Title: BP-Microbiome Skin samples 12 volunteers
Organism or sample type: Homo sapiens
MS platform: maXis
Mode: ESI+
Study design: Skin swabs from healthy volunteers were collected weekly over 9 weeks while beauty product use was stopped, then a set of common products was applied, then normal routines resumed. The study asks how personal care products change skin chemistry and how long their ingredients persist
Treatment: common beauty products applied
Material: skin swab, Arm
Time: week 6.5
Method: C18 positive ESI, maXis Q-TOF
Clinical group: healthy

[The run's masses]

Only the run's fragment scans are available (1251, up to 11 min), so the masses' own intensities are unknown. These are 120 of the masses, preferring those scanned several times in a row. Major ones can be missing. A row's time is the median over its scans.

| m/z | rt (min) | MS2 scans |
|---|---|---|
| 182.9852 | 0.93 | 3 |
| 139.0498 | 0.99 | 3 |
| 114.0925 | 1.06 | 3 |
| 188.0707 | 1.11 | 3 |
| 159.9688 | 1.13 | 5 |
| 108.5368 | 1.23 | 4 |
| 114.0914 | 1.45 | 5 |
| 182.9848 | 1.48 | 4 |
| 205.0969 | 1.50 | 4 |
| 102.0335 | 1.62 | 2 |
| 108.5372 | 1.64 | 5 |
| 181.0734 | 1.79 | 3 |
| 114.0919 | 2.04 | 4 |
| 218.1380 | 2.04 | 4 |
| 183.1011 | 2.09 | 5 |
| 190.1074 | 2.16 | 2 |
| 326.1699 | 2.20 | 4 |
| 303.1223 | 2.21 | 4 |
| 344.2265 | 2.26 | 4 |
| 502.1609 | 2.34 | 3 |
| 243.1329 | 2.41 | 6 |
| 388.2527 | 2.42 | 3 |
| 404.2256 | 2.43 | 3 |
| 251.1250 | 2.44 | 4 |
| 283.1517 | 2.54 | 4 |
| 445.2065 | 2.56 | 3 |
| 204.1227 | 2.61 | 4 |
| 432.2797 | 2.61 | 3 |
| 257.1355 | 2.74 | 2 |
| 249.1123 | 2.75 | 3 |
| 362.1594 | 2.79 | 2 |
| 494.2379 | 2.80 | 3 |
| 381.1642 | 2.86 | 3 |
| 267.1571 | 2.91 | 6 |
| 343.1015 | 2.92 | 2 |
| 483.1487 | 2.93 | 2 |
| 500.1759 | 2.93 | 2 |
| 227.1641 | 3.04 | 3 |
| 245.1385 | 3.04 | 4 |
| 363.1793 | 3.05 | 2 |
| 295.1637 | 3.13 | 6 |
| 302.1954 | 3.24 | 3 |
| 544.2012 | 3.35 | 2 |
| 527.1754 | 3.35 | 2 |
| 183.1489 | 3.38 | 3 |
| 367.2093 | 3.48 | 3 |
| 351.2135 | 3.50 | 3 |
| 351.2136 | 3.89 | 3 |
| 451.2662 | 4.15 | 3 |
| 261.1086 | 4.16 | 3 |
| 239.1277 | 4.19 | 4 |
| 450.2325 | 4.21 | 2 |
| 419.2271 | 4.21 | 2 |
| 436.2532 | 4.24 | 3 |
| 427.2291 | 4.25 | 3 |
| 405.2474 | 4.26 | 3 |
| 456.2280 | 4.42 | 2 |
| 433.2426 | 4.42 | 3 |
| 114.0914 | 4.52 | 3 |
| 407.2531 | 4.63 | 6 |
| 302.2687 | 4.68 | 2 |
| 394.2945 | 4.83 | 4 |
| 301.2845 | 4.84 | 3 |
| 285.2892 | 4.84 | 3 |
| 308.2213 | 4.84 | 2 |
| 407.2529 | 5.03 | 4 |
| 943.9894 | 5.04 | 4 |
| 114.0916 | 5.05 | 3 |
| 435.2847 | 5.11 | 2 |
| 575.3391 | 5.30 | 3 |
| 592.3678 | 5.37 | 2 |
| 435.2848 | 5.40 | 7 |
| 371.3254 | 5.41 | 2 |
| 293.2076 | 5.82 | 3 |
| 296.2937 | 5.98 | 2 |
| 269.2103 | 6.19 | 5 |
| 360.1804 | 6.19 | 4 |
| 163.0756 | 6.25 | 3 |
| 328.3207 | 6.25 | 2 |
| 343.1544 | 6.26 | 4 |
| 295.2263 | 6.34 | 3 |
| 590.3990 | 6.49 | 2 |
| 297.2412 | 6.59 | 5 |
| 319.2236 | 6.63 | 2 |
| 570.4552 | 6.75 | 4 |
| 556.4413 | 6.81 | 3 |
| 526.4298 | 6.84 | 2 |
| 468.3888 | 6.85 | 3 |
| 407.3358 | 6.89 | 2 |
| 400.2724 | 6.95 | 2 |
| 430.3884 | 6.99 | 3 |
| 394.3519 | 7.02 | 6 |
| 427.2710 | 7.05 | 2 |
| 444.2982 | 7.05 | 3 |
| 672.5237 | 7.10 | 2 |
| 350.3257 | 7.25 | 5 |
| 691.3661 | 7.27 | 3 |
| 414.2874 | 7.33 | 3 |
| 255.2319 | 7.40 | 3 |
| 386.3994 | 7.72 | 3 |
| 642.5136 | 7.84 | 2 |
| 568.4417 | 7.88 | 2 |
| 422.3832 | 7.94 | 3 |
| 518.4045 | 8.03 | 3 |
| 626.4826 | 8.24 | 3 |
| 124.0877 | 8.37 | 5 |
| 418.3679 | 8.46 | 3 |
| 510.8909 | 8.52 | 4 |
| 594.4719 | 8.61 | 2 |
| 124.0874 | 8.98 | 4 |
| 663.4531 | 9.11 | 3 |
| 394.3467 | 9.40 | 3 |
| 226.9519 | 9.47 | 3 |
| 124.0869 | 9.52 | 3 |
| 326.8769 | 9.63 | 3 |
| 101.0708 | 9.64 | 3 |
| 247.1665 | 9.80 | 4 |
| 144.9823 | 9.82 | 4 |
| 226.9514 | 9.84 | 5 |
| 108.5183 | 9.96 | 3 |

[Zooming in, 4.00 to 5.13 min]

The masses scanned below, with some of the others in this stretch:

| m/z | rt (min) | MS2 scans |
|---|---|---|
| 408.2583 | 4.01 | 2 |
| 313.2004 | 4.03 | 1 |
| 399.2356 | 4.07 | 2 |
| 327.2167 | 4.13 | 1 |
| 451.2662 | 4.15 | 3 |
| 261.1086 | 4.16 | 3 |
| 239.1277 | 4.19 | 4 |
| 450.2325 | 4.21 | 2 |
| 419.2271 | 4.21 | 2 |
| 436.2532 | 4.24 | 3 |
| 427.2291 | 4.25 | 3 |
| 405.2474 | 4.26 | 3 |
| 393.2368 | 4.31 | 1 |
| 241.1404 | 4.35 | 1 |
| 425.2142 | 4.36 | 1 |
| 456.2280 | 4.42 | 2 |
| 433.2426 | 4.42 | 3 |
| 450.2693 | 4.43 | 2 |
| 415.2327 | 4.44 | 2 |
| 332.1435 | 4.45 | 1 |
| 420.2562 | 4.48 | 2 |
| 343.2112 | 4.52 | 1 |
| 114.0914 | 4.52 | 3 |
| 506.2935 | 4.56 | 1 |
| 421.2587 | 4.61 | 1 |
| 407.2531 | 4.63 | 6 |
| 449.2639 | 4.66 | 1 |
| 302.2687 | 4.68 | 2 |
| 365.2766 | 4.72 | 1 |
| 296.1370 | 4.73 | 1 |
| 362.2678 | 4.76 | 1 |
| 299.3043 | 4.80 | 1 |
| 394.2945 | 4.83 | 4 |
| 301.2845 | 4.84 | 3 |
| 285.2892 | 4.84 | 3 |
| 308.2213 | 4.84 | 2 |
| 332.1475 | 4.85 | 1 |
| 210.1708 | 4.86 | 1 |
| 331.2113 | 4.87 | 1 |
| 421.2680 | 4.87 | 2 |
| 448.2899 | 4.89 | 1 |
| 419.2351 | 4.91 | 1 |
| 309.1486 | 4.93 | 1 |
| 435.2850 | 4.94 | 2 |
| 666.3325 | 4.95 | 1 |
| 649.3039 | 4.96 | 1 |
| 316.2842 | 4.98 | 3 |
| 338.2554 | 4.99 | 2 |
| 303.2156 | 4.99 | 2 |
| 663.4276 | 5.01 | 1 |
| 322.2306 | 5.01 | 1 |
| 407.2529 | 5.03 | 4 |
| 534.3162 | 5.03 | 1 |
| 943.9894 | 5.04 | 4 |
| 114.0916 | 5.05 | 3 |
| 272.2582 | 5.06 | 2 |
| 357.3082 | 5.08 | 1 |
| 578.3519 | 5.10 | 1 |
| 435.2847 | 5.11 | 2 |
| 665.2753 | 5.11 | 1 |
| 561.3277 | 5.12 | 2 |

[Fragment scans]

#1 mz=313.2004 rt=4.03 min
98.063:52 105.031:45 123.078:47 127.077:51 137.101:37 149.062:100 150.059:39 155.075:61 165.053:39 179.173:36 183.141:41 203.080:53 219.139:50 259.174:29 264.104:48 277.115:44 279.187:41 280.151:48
Tentative composition C17H29O5+. This ion alone may not settle the call. Much of the strong signal is not assigned to this ion.

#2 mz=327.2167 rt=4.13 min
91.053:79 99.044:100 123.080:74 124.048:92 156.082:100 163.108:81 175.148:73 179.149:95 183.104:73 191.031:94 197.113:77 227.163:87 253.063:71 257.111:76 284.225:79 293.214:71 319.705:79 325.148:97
Tentative composition C18H31O5+. This spectrum alone may not be enough to confirm it. Much of the strong signal is not assigned to this ion.

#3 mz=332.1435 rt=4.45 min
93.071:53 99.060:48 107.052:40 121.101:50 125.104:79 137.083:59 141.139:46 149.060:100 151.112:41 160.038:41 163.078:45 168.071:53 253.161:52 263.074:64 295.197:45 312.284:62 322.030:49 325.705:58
Low-mass fragments fit 141.139 C8H17N2+, 121.101 C9H13+, 93.071 C7H9+.

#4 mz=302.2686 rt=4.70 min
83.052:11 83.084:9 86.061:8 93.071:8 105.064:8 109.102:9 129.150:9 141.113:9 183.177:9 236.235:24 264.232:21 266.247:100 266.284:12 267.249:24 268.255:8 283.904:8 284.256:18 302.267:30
Tentative composition C17H36NO3+.
Fragment ions:
  m/z 83.084 C6H11+
  m/z 86.061 C4H8NO+
  m/z 93.071 C7H9+
  m/z 109.102 C8H13+
  m/z 236.235 C16H30N+
  m/z 266.247 C17H32NO+ (loss of 2 H2O)
  m/z 284.256 C17H34NO2+ (loss of H2O)
  m/z 302.267 precursor

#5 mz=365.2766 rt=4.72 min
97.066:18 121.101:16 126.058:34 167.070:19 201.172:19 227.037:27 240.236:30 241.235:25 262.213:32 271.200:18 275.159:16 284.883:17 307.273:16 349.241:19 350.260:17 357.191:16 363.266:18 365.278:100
Tentative composition C19H38N2NaO3+. A better scan would help confirm this.

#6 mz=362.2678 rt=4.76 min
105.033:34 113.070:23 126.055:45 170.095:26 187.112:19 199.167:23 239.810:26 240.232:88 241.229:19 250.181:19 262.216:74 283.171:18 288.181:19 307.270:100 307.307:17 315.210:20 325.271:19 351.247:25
Tentative composition C22H36NO3+. A better scan would help confirm this. Much of the strong signal is not assigned to this ion.

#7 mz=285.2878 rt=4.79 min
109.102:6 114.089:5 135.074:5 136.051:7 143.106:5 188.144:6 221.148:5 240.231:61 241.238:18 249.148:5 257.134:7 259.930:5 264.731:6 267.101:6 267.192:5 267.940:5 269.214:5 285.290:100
Likely formula C17H36N2O ([M+H]+, ion C17H37N2O+). A better scan would help confirm this.
Fragment ions:
  m/z 109.102 C8H13+
  m/z 240.231 C15H30NO+ (loss of C2H7N)
  m/z 285.290 precursor
Possible structures for C17H36N2O [M+H]+ (probability):
  N-[3-(Dimethylamino)propyl]dodecanamide, CCCCCCCCCCCC(=O)NCCCN(C)C: 0.15
  none of these: 0.85

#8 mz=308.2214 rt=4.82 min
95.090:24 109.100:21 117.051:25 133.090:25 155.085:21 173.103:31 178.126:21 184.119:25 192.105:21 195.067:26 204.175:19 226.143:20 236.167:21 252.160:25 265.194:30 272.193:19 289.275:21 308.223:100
Tentative composition C18H30NO3+. A better scan would help confirm this. Much of the strong signal is not assigned to this ion.

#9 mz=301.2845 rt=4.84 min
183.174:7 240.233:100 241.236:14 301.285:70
Likely formula C17H36N2O2 ([M+H]+, ion C17H37N2O2+). A better scan would help confirm this.
Fragment ions:
  m/z 183.174 C12H23O+
  m/z 240.233 C15H30NO+ (loss of C2H7NO)
  m/z 301.285 precursor
Possible structures (probability):
  lauramidopropyl dimethylamine oxide, CCCCCCCCCCCC(=O)NCCC[N+](C)(C)[O-] as [M+H]+: 0.23
  N-[3-(2-aminoethoxy)propyl]dodecanamide, CCCCCCCCCCCC(=O)NCCCOCCN as [M+H]+: 0.06
  3-(dodecanoylamino)propyl-hydroxy-dimethylazanium, CCCCCCCCCCCC(=O)NCCC[N+](C)(C)O as [M]+: 0.05
  N-[3-(1-hydroxyethylamino)propyl]dodecanamide, CCCCCCCCCCCC(=O)NCCCNC(C)O as [M+H]+: 0.04
  N-[3-(2-hydroxyethylamino)propyl]dodecanamide, CCCCCCCCCCCC(=O)NCCCNCCO as [M+H]+: 0.04
  none of these: 0.58

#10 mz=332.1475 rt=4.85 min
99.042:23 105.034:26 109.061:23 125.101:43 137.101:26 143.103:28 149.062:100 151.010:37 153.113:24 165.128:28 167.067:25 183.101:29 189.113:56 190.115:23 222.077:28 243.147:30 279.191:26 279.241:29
Tentative composition C18H22NO5+. A better scan would help confirm this. Much of the strong signal is not assigned to this ion.

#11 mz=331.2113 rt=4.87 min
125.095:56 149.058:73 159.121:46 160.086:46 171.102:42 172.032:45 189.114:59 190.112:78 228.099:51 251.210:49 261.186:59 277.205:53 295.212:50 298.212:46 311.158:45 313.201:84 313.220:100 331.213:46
Neutral losses: H2O to 313.201.

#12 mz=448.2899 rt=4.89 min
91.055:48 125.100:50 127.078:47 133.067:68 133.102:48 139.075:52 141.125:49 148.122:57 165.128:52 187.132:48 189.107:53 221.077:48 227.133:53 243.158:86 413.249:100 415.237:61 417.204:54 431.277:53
Low-mass fragments fit 133.102 C10H13+, 91.055 C7H7+. Possible markers: 91.055 (benzyl or tropylium).

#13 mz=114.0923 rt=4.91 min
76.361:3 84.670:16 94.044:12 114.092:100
The ion is C6H12NO+. A better scan would help confirm this.

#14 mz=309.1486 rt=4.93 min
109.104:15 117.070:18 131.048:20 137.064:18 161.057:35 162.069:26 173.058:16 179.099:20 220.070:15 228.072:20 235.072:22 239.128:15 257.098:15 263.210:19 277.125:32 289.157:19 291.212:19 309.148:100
Tentative composition C20H21O3+. A better scan would help confirm this. Much of the strong signal is not assigned to this ion.

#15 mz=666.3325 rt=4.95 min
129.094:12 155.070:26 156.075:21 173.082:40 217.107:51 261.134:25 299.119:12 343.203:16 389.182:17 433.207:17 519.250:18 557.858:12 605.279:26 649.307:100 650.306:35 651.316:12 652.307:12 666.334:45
The ion is C30H52NO15+. Likely class: Carboxylic acids and derivatives. A better scan would help confirm this.
Fragment ions:
  m/z 155.070 C8H11O3+
  m/z 173.082 C8H13O4+
  m/z 217.107 C10H17O5+
  m/z 261.134 C12H21O6+
  m/z 343.203 C25H27O+
  m/z 389.182 C18H29O9+
  m/z 433.207 C20H33O10+
  m/z 605.279 C28H45O14+ (loss of C2H7NO)
  m/z 649.307 C30H49O15+ (loss of NH3)
  m/z 650.306 C29H48NO15+ (loss of CH4)
  m/z 666.334 precursor

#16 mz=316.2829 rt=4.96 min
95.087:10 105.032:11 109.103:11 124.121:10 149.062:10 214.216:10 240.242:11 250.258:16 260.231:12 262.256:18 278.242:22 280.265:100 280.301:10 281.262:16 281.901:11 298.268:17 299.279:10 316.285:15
Tentative composition C18H38NO3+. Much of the strong signal is not assigned to this ion.

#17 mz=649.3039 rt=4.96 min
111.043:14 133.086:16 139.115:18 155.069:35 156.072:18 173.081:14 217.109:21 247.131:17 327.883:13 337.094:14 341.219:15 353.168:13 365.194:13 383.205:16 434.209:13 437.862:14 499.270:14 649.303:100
Tentative composition C30H49O15+. This ion alone may not settle the call.

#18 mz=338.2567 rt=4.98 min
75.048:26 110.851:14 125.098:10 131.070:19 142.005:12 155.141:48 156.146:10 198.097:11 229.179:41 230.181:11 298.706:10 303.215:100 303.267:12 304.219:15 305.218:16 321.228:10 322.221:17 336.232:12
Likely formula C16H32O6 ([M+NH4]+, ion C16H36NO6+). Likely class: Glycerolipids. A better scan would help confirm this.
Fragment ions:
  m/z 131.070 C6H11O3+
  m/z 198.097 C6H16NO6+
  m/z 229.179 C13H25O3+
  m/z 303.215 C16H31O5+ (loss of H2O + NH3)
  m/z 321.228 C16H33O6+ (loss of NH3)
  m/z 322.221 C15H32NO6+ (loss of CH4)
Possible structures for C16H32O6 [M+NH4]+ (probability):
  [3-(2,3-dihydroxypropoxy)-2-hydroxypropyl] decanoate, CCCCCCCCCC(=O)OCC(O)COCC(O)CO: 0.43
  [2-(2,3-dihydroxypropoxy)-3-hydroxypropyl] decanoate, CCCCCCCCCC(=O)OCC(CO)OCC(O)CO: 0.03
  none of these: 0.54

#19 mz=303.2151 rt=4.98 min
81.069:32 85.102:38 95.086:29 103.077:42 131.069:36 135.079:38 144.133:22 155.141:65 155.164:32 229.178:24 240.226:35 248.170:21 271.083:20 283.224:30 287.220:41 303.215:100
Tentative composition C16H31O5+. A better scan would help confirm this.

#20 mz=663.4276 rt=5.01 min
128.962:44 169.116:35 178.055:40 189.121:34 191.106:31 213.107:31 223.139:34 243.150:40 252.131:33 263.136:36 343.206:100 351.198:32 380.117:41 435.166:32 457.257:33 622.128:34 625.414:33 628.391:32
Appears at about the same time as scan 18, and together they fit one molecule, C16H32O6, as [M+NH4]+ there and [2M+Na]+ here. That would make the ion C32H64NaO12+.

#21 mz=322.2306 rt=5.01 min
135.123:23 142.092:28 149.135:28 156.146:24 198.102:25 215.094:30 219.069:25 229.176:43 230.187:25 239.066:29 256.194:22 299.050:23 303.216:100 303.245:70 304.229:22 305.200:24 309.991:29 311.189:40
Tentative composition C16H33O6+. What was isolated is the M+1 isotope of that ion.

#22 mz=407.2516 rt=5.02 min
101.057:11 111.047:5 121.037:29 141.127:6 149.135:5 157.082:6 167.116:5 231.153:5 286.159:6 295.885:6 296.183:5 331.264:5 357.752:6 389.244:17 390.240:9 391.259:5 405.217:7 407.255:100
Unknown.

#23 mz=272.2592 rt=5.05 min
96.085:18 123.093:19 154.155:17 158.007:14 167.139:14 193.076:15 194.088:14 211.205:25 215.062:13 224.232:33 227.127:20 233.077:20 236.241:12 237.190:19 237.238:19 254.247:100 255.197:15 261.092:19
The ion is C16H34NO2+. Much of the strong signal is not assigned to this ion.

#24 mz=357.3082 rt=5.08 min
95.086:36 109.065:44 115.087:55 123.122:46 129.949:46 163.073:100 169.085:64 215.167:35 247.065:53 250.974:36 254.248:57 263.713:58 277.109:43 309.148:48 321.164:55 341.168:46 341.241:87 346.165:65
Low-mass fragments fit 115.087 C5H11N2O+, 95.086 C7H11+.

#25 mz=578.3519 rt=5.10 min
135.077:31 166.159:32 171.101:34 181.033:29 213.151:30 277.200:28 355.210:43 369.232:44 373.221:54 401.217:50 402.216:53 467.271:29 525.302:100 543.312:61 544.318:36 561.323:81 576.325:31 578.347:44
Neutral losses: NH3 to 561.323, H2O + NH3 to 543.312. Low-mass fragments fit 166.159 C11H20N+.

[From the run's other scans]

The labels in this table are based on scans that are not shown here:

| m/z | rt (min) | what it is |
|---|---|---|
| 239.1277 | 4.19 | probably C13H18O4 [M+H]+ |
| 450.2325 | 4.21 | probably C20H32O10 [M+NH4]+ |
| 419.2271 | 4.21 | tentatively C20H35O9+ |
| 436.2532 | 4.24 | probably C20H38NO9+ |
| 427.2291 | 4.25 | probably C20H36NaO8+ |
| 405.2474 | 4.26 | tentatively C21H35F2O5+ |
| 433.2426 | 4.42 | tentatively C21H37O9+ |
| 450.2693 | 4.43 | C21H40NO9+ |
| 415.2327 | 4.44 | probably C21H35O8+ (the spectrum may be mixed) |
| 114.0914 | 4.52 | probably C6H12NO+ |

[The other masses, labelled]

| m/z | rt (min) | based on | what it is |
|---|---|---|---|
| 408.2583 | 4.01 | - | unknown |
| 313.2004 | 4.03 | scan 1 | tentatively C17H29O5+ (the spectrum may be mixed) |
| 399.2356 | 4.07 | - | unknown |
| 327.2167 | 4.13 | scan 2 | tentatively C18H31O5+ (the spectrum may be mixed) |
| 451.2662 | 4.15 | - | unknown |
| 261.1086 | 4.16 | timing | probably [M+Na]+ of the molecule that gives 239.1277 (C13H18O4) |
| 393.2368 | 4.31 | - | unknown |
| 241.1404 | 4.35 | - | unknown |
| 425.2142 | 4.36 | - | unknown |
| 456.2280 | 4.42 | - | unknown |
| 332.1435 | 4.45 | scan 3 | unknown |
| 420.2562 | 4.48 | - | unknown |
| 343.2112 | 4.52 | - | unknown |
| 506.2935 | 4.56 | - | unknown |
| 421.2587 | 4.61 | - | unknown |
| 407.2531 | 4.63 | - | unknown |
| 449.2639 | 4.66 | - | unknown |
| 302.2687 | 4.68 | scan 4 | tentatively C17H36NO3+ |
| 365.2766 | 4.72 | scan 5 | tentatively C19H38N2NaO3+ |
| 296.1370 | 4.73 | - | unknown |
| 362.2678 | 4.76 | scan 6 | tentatively C22H36NO3+ (the spectrum may be mixed) |
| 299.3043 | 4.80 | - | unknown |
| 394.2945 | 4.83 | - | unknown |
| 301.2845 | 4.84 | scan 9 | probably C17H36N2O2 [M+H]+ |
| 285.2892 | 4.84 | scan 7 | probably C17H36N2O [M+H]+ |
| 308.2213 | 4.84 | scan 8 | tentatively C18H30NO3+ (the spectrum may be mixed) |
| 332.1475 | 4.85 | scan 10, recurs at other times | tentatively C18H22NO5+ (the spectrum may be mixed) (perhaps background, or a peak's tail) |
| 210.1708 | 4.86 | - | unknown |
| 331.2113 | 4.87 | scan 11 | unknown |
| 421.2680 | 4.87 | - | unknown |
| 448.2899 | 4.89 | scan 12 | unknown |
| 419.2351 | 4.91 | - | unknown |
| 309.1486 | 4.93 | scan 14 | tentatively C20H21O3+ (the spectrum may be mixed) |
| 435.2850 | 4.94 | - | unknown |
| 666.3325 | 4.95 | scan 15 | probably C30H52NO15+ |
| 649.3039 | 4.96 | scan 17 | tentatively C30H49O15+ |
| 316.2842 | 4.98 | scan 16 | tentatively C18H38NO3+ (the spectrum may be mixed) |
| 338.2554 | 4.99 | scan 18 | probably C16H32O6 [M+NH4]+ |
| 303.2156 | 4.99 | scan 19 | tentatively C16H31O5+ |
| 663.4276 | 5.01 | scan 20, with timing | probably [2M+Na]+ of the molecule that gives 338.2554 (C16H32O6) |
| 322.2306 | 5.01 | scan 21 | perhaps an isotope peak of C16H33O6+ |
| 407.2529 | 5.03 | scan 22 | unknown |
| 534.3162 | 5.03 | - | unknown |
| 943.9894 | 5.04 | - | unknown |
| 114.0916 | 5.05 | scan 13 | probably C6H12NO+ |
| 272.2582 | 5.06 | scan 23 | probably C16H34NO2+ (the spectrum may be mixed) |
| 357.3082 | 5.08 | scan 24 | unknown |
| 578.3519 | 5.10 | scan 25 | unknown |
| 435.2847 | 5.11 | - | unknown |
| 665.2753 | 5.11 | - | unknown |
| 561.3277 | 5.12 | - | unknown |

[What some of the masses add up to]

- At 4.19 min, 2 masses probably come from one molecule, C13H18O4: 239.1277 [M+H]+ and 261.1086 [M+Na]+.
- At 4.99 min, 2 masses probably come from one molecule, C16H32O6: 338.2554 [M+NH4]+ and 663.4276 [2M+Na]+.